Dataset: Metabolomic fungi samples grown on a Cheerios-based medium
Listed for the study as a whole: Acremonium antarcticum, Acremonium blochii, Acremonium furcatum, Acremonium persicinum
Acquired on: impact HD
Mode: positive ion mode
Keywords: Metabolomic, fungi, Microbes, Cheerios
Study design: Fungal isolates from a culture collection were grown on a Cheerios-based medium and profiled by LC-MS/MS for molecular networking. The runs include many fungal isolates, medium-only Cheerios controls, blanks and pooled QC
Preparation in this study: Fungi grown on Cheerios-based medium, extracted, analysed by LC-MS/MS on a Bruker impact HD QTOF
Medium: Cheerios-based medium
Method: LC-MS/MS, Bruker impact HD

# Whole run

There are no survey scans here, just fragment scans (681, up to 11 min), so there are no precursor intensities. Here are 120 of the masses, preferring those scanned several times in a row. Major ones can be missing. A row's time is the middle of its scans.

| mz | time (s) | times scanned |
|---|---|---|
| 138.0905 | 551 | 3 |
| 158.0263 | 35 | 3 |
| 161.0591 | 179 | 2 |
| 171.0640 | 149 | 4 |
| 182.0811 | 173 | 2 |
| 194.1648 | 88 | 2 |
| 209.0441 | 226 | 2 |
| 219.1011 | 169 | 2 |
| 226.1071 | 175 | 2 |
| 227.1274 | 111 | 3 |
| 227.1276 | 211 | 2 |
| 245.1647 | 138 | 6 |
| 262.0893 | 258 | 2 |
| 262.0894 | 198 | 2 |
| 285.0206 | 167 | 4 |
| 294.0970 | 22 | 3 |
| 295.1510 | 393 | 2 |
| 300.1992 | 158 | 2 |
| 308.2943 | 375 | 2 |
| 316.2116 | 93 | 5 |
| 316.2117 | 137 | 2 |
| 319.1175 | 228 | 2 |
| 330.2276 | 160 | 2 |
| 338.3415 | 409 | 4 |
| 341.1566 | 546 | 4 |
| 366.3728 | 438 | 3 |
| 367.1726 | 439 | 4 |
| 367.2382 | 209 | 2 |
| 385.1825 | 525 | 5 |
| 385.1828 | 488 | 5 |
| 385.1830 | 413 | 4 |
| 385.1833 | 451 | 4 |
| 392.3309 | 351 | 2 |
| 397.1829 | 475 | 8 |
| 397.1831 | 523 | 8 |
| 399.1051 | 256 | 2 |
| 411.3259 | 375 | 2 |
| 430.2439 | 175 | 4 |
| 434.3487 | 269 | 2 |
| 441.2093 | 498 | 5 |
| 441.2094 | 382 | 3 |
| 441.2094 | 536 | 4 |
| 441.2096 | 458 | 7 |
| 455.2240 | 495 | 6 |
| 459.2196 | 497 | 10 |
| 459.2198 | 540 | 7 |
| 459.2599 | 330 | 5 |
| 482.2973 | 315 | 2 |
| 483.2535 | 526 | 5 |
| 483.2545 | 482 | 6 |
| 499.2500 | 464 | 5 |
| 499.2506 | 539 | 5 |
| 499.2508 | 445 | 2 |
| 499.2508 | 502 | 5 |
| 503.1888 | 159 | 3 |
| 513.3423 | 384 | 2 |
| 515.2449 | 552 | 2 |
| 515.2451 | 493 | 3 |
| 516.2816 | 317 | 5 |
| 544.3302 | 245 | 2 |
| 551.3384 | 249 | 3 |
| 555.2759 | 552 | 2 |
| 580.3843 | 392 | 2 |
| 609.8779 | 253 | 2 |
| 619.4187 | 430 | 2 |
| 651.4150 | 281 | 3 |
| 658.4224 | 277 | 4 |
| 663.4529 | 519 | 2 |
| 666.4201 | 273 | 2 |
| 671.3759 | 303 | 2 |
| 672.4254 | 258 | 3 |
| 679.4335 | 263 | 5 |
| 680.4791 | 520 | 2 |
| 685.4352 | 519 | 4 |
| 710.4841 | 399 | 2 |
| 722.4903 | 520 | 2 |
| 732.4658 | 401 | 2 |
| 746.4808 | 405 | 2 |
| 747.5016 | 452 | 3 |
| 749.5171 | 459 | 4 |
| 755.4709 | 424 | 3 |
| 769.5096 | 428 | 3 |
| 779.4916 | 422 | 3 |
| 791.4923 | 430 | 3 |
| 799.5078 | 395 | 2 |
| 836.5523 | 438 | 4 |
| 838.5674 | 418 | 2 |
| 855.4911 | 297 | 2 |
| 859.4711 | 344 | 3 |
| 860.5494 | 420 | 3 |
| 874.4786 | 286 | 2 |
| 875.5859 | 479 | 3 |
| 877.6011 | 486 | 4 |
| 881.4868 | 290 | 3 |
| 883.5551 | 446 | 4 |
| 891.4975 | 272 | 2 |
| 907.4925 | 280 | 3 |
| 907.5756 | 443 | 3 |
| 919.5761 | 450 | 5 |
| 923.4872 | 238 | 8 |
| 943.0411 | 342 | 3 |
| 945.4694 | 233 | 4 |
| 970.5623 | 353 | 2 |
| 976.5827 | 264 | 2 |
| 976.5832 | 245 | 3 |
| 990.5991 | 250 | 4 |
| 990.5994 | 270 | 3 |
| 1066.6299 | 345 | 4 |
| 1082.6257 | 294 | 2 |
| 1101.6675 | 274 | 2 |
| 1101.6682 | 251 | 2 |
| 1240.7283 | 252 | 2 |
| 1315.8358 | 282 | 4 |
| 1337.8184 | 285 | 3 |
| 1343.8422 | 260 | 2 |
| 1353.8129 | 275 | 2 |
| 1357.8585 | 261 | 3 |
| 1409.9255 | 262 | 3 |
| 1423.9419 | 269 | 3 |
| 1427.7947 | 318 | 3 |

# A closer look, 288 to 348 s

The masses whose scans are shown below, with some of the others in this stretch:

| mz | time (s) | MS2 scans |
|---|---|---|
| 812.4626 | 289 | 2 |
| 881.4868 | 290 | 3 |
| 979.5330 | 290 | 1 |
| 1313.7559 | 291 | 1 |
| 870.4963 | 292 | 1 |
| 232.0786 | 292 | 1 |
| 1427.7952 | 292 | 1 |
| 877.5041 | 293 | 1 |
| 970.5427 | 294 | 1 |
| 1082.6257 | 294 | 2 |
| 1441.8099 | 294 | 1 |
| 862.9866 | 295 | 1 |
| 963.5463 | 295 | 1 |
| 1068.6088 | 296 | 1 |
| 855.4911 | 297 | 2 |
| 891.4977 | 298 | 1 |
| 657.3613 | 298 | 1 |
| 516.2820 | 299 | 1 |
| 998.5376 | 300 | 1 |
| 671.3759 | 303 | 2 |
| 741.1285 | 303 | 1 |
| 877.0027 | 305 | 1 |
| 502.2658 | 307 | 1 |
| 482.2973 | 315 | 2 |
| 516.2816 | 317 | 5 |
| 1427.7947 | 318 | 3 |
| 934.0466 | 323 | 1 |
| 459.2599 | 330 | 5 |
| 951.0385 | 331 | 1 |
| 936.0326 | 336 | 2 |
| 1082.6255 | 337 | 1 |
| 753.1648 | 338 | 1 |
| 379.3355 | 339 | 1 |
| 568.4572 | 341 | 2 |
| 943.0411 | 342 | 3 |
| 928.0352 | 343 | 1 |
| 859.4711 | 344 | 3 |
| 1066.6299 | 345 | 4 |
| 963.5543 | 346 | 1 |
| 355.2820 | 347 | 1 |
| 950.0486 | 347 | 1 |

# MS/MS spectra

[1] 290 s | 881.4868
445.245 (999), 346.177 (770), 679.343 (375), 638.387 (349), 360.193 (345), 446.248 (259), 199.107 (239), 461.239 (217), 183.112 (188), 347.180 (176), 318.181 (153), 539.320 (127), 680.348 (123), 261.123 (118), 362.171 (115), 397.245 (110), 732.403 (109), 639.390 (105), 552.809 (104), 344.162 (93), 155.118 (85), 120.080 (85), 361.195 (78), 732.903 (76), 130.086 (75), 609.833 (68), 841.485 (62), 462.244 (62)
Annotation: By mass alone: 155.118 C8H15N2O+, 130.086 C6H12NO2+, 120.080 C8H10N+.

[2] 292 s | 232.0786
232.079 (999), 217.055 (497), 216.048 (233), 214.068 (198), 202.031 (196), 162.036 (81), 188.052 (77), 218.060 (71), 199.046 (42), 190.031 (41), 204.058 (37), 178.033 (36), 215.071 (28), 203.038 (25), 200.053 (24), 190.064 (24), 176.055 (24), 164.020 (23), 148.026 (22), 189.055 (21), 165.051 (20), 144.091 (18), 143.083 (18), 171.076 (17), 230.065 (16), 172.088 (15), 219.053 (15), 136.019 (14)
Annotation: Ion formula probably C13H14NOS+. (p = 0.86).
Assigned peaks:
- 162.036 = C9H8NS+
- 188.052 = C11H10NS+
- 190.031 = C10H8NOS+
- 200.053 = C12H10NS+
- 202.031 = C11H8NOS+
- 214.068 = C13H12NS+
- 217.055 = C12H11NOS+•
- 232.079 = precursor

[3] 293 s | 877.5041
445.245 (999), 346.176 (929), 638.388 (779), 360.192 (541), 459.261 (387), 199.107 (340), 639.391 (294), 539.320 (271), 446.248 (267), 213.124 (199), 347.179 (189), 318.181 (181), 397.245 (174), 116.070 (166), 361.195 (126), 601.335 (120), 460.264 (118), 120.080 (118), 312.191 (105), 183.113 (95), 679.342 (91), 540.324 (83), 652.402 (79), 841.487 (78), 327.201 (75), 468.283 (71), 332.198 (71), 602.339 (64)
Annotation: By mass alone: 120.080 C8H10N+, 116.070 C5H10NO2+.

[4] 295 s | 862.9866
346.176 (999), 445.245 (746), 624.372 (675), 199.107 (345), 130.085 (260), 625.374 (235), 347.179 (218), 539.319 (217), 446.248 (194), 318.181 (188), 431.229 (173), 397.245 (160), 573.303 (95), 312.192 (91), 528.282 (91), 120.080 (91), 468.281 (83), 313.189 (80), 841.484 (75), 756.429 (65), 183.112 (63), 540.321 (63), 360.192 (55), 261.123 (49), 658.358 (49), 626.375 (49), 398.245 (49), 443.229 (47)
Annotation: By mass alone: 130.085 C6H12NO2+, 120.080 C8H10N+.

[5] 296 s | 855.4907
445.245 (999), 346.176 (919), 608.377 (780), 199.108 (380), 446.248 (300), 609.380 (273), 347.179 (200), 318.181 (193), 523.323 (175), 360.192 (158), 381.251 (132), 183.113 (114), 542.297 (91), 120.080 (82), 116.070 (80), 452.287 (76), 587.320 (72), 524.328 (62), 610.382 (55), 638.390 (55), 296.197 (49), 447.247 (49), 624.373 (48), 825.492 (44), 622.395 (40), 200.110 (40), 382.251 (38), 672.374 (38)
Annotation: By mass alone: 120.080 C8H10N+, 116.070 C5H10NO2+.

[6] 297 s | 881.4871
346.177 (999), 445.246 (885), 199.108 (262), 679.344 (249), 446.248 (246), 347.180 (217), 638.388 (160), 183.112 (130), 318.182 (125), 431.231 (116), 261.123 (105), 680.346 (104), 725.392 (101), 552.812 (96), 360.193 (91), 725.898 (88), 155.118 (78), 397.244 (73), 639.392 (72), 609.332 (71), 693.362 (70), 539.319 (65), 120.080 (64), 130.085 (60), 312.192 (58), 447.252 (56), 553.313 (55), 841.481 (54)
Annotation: By mass alone: 155.118 C8H15N2O+, 130.085 C6H12NO2+, 120.080 C8H10N+.

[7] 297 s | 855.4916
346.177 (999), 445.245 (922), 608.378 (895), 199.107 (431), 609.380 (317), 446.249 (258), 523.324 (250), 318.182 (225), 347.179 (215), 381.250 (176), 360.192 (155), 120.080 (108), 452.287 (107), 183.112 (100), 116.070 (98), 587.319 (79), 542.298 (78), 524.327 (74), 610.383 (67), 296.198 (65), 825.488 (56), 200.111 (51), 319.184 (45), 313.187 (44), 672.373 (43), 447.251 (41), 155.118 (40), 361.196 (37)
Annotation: By mass alone: 120.080 C8H10N+, 116.070 C5H10NO2+.

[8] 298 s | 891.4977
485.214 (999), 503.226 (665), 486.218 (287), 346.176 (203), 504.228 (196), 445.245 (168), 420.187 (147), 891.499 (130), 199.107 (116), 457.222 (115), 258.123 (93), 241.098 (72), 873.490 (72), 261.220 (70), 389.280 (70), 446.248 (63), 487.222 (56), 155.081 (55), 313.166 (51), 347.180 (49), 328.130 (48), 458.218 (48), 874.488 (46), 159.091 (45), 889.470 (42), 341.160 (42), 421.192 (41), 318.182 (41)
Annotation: Ion C46H67N8O10+, likely [M+H]+ of C46H66N8O10; structure open. (p = 0.96). Likely class: Peptidomimetics.
Chance of each structure:
- 19% CCCCCC=CC=CC(O)CCCCCCCC(=O)NC(CCC(N)=O)C(=O)NC1C(=O)NCCC(=O)NC(Cc2c[nH]c3ccccc23)C(=O)NC(CO)C(=O)NCC(=O)OC1C as [M+H-H2O]+
- 6% CCC=CCC=CCC=CCCCCCCCC(=O)NC(CCC(N)=O)C(=O)NC1C(=O)NCCC(=O)NC(Cc2c[nH]c3ccccc23)C(=O)NC(CO)C(=O)NCC(=O)OC1C as [M+H]+ (in silico)
- 75% not listed
Assigned peaks:
- 155.081 = C7H11N2O2+
- 159.091 = C10H11N2+
- 199.107 = C9H15N2O3+
- 258.123 = C14H16N3O2+
- 261.220 = C18H29O+
- 328.130 = C18H14N7+
- 341.160 = C18H21N4O3+
- 420.187 = C19H26N5O6+
- 891.499 = precursor

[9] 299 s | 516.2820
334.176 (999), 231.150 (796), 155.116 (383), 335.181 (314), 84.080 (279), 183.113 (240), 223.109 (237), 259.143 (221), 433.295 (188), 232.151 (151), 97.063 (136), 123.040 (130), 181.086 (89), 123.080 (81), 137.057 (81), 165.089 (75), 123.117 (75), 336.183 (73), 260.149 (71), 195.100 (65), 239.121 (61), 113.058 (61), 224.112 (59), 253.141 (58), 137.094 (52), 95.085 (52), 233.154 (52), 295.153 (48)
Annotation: Ion C26H38N5O6+, likely [M+H]+ of C26H37N5O6; structure open. (p = 0.88).
Assigned peaks:
- 84.080 = C5H10N+
- 95.085 = C7H11+
- 123.040 = C2H7N2O4+
- 123.080 = C8H11O+
- 123.117 = C9H15+
- 181.086 = C10H13O3+
- 183.113 = C9H15N2O2+
- 223.109 = C14H13N3+•
- 259.143 = C15H19N2O2+
- 295.153 = C16H23O5+
- 334.176 = C19H26O5+•

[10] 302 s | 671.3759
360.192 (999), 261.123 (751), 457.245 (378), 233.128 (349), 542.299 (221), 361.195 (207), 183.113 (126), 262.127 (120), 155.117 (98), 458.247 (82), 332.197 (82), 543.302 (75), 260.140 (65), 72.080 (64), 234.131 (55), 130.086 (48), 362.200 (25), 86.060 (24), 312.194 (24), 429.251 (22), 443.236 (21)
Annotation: Ion C34H51N6O8+, likely [M+H]+ of C34H50N6O8; structure open. (p = 0.96).
Assigned peaks:
- 72.080 = C4H10N+
- 130.086 = C6H12NO2+
- 155.117 = C8H15N2O+
- 183.113 = C9H15N2O2+
- 233.128 = C13H17N2O2+
- 261.123 = C14H17N2O3+
- 360.192 = C21H28O5+•
- 457.245 = C26H35NO6+•
- 542.299 = C33H40N3O4+

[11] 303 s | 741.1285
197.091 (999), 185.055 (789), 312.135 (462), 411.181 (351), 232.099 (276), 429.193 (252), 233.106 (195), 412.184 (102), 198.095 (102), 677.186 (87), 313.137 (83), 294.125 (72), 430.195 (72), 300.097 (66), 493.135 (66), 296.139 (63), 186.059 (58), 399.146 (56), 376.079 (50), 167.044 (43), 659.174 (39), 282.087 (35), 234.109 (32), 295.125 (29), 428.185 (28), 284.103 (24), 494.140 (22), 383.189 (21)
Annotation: [M+H]+, C32H32N6O7S4, CC(C)C12C(=O)N3C4Nc5ccccc5C4(C45c6ccccc6NC4N4C(=O)C6(CO)N(C)C(=O)C4(C5O)S6=S)C(O)C3(C(=O)N1C)S2=S, Preussiadin A 130040 [level 2] The isomer Leptosin C (CC(C)C12SSC3(C(=O)N1C)C(O)C1(C45c6ccccc6NC4N4C(=O)C6(CO)SSC4(C(=O)N6C)C5O)c4ccccc4NC1N3C2=O) fits about as well.

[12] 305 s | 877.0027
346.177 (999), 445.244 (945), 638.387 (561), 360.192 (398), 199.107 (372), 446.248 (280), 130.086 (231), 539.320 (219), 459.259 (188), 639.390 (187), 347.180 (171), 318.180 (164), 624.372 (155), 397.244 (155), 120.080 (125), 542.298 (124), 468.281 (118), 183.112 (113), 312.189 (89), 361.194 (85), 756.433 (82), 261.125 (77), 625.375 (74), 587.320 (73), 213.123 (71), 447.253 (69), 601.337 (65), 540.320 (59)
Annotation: By mass alone: 130.086 C6H12NO2+, 120.080 C8H10N+.

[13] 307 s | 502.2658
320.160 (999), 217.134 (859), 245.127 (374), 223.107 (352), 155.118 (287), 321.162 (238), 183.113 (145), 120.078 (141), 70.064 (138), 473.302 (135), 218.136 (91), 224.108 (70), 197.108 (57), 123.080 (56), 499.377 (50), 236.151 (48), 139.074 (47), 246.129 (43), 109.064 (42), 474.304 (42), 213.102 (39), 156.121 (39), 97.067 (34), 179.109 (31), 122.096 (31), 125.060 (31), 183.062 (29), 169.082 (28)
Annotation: By mass alone: 155.118 C8H15N2O+, 123.080 C8H11O+.

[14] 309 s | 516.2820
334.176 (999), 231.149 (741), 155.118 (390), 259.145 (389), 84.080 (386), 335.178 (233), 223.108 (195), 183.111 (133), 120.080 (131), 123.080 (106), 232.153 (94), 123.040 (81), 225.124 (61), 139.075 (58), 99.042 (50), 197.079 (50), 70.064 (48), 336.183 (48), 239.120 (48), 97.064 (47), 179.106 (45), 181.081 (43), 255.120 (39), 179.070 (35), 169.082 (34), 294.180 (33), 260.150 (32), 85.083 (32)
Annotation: Ion C26H38N5O6+, likely [M+H]+ of C26H37N5O6; structure open. (p = 0.89).
Assigned peaks:
- 70.064 = C4H8N+
- 84.080 = C5H10N+
- 97.064 = C6H9O+
- 120.080 = C8H10N+
- 123.040 = C2H7N2O4+
- 123.080 = C8H11O+
- 139.075 = C8H11O2+
- 155.118 = C8H15N2O+
- 179.106 = C11H15O2+
- 181.081 = C5H13N2O5+
- 183.111 = C9H15N2O2+
- 223.108 = C11H15N2O3+
- 231.149 = C14H19N2O+

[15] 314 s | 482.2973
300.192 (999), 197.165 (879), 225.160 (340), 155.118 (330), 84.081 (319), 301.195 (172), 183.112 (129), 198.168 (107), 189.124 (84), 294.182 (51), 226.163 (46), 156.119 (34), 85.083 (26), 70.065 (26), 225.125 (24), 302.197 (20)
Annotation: Ion C23H40N5O6+, likely [M+H]+ of C23H39N5O6; structure open. (p = 0.92).
Assigned peaks:
- 84.081 = C5H10N+
- 155.118 = C8H15N2O+
- 183.112 = C9H15N2O2+
- 197.165 = C11H21N2O+
- 225.160 = C12H21N2O2+

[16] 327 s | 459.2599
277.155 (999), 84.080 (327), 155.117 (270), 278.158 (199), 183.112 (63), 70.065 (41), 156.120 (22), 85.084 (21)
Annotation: Ion C24H35N4O5+, likely [M+H]+ of C24H34N4O5; structure open.

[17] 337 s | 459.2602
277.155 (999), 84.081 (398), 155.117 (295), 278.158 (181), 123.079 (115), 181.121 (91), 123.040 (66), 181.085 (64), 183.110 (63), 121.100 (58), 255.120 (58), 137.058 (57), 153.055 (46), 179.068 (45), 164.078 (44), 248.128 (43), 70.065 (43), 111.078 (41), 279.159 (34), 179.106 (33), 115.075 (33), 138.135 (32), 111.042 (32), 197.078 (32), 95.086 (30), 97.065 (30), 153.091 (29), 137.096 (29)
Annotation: Ion C24H35N4O5+, likely [M+H]+ of C24H34N4O5; structure open.

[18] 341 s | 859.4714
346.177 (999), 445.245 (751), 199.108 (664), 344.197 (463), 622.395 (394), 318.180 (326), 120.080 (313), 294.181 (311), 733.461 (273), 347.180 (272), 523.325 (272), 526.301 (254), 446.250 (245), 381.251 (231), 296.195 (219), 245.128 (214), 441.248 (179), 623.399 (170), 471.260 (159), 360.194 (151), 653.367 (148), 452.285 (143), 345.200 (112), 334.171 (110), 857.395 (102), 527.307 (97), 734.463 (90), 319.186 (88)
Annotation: Ion formula probably C45H63N8O9+. (p = 0.56).
Chance of each structure for C45H62N8O9 [M+H]+:
- 19% Psammosilenin B, CCC(C)C1NC(=O)C(C(C)O)NC(=O)C(Cc2ccccc2)NC(=O)C2CCCN2C(=O)C(C(C)C)NC(=O)C(Cc2ccccc2)NC(=O)CNC(=O)C2CCCN2C1=O
- 81% not listed
Assigned peaks:
- 120.080 = C8H10N+
- 199.108 = C9H15N2O3+
- 245.128 = C14H17N2O2+
- 294.181 = C15H24N3O3+
- 296.195 = C15H26N3O3+
- 318.180 = C17H24N3O3+
- 334.171 = C12H24N5O6+
- 346.177 = C19H20N7+
- 360.194 = C24H26NO2+
- 381.251 = C24H33N2O2+
- 445.245 = C24H29N8O+
- 526.301 = C28H40N5O5+
- 733.461 = C41H61N6O6+

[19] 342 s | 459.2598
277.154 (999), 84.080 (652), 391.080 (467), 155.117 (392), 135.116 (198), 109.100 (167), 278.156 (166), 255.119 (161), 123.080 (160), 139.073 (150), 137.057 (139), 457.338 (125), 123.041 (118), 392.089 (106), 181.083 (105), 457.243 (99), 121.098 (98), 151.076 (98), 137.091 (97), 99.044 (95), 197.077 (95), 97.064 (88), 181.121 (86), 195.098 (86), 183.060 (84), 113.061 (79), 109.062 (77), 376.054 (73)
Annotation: Ion C24H35N4O5+, likely [M+H]+ of C24H34N4O5; structure open. A better scan would help confirm this. (p = 0.89).
Assigned peaks:
- 84.080 = C5H10N+
- 97.064 = C6H9O+
- 99.044 = C5H7O2+
- 109.100 = C8H13+
- 123.080 = C8H11O+
- 135.116 = C10H15+
- 137.057 = C6H7N3O+•
- 137.091 = C4H13N2O3+
- 139.073 = C6H9N3O+•
- 155.117 = C8H15N2O+
- 277.154 = C15H21N2O3+

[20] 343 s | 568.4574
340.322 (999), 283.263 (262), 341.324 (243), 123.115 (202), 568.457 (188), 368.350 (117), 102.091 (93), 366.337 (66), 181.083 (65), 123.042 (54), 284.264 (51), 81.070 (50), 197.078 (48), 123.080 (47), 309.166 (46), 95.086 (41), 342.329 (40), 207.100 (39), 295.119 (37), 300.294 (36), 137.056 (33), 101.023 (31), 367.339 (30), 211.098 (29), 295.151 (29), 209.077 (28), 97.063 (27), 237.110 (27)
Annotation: Ion formula probably C33H62NO6+. A better scan would help confirm this.

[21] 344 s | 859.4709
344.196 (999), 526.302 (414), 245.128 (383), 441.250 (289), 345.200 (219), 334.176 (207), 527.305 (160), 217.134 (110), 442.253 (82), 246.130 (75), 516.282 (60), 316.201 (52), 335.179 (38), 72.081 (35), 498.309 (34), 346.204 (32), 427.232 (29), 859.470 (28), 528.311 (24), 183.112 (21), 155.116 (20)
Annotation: Ion formula probably C45H63N8O9+. (p = 0.84).
Assigned peaks:
- 245.128 = C14H17N2O2+
- 316.201 = C18H26N3O2+
- 334.176 = C18H20N7+
- 344.196 = C19H26N3O3+
- 859.470 = precursor

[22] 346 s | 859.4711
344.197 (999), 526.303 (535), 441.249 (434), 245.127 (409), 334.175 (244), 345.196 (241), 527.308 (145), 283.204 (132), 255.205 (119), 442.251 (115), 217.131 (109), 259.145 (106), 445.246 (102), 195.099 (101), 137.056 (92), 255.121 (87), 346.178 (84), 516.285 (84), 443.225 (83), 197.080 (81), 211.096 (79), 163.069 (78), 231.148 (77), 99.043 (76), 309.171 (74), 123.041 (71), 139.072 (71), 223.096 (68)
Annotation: Ion formula probably C45H63N8O9+. (p = 0.84).
Assigned peaks:
- 99.043 = C5H7O2+
- 195.099 = C7H11N6O+
- 197.080 = C10H13O4+
- 217.131 = C11H15N5+•
- 223.096 = C12H15O4+
- 231.148 = C14H19N2O+
- 245.127 = C14H17N2O2+
- 255.121 = C13H19O5+
- 283.204 = C20H27O+
- 309.171 = C18H21N4O+
- 334.175 = C17H24N3O4+

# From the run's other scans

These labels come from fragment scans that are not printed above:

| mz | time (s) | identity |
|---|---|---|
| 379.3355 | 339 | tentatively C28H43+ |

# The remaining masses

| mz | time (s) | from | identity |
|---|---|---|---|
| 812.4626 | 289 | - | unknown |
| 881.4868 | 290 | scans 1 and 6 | unknown |
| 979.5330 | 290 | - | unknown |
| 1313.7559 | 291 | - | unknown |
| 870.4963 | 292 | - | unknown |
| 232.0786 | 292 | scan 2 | tentatively C13H14NOS+ |
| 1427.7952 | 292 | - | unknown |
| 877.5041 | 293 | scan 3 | unknown |
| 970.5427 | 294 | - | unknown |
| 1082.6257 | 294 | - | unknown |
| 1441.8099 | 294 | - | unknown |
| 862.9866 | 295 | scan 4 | unknown |
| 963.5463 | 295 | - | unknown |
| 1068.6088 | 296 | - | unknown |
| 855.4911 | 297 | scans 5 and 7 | unknown |
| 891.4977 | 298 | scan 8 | probably C46H66N8O10 [M+H]+ |
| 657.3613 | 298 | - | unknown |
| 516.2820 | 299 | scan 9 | probably C26H37N5O6 [M+H]+ |
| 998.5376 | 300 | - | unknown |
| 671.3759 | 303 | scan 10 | probably C34H50N6O8 [M+H]+ |
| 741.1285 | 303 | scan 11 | putatively Preussiadin A 130040 or an isomer, C32H32N6O7S4 [M+H]+ |
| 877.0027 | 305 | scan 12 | unknown |
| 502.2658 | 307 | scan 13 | unknown |
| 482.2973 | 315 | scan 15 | probably C23H39N5O6 [M+H]+ |
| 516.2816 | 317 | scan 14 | probably C26H37N5O6 [M+H]+ |
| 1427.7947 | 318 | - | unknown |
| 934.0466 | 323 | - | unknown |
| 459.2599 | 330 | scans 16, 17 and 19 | probably C24H34N4O5 [M+H]+ |
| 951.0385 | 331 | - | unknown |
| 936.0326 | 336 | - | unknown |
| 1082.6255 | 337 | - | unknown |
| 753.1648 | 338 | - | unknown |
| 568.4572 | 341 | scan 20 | tentatively C33H62NO6+ |
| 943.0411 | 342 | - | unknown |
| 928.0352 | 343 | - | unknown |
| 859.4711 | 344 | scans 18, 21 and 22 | tentatively C45H63N8O9+ |
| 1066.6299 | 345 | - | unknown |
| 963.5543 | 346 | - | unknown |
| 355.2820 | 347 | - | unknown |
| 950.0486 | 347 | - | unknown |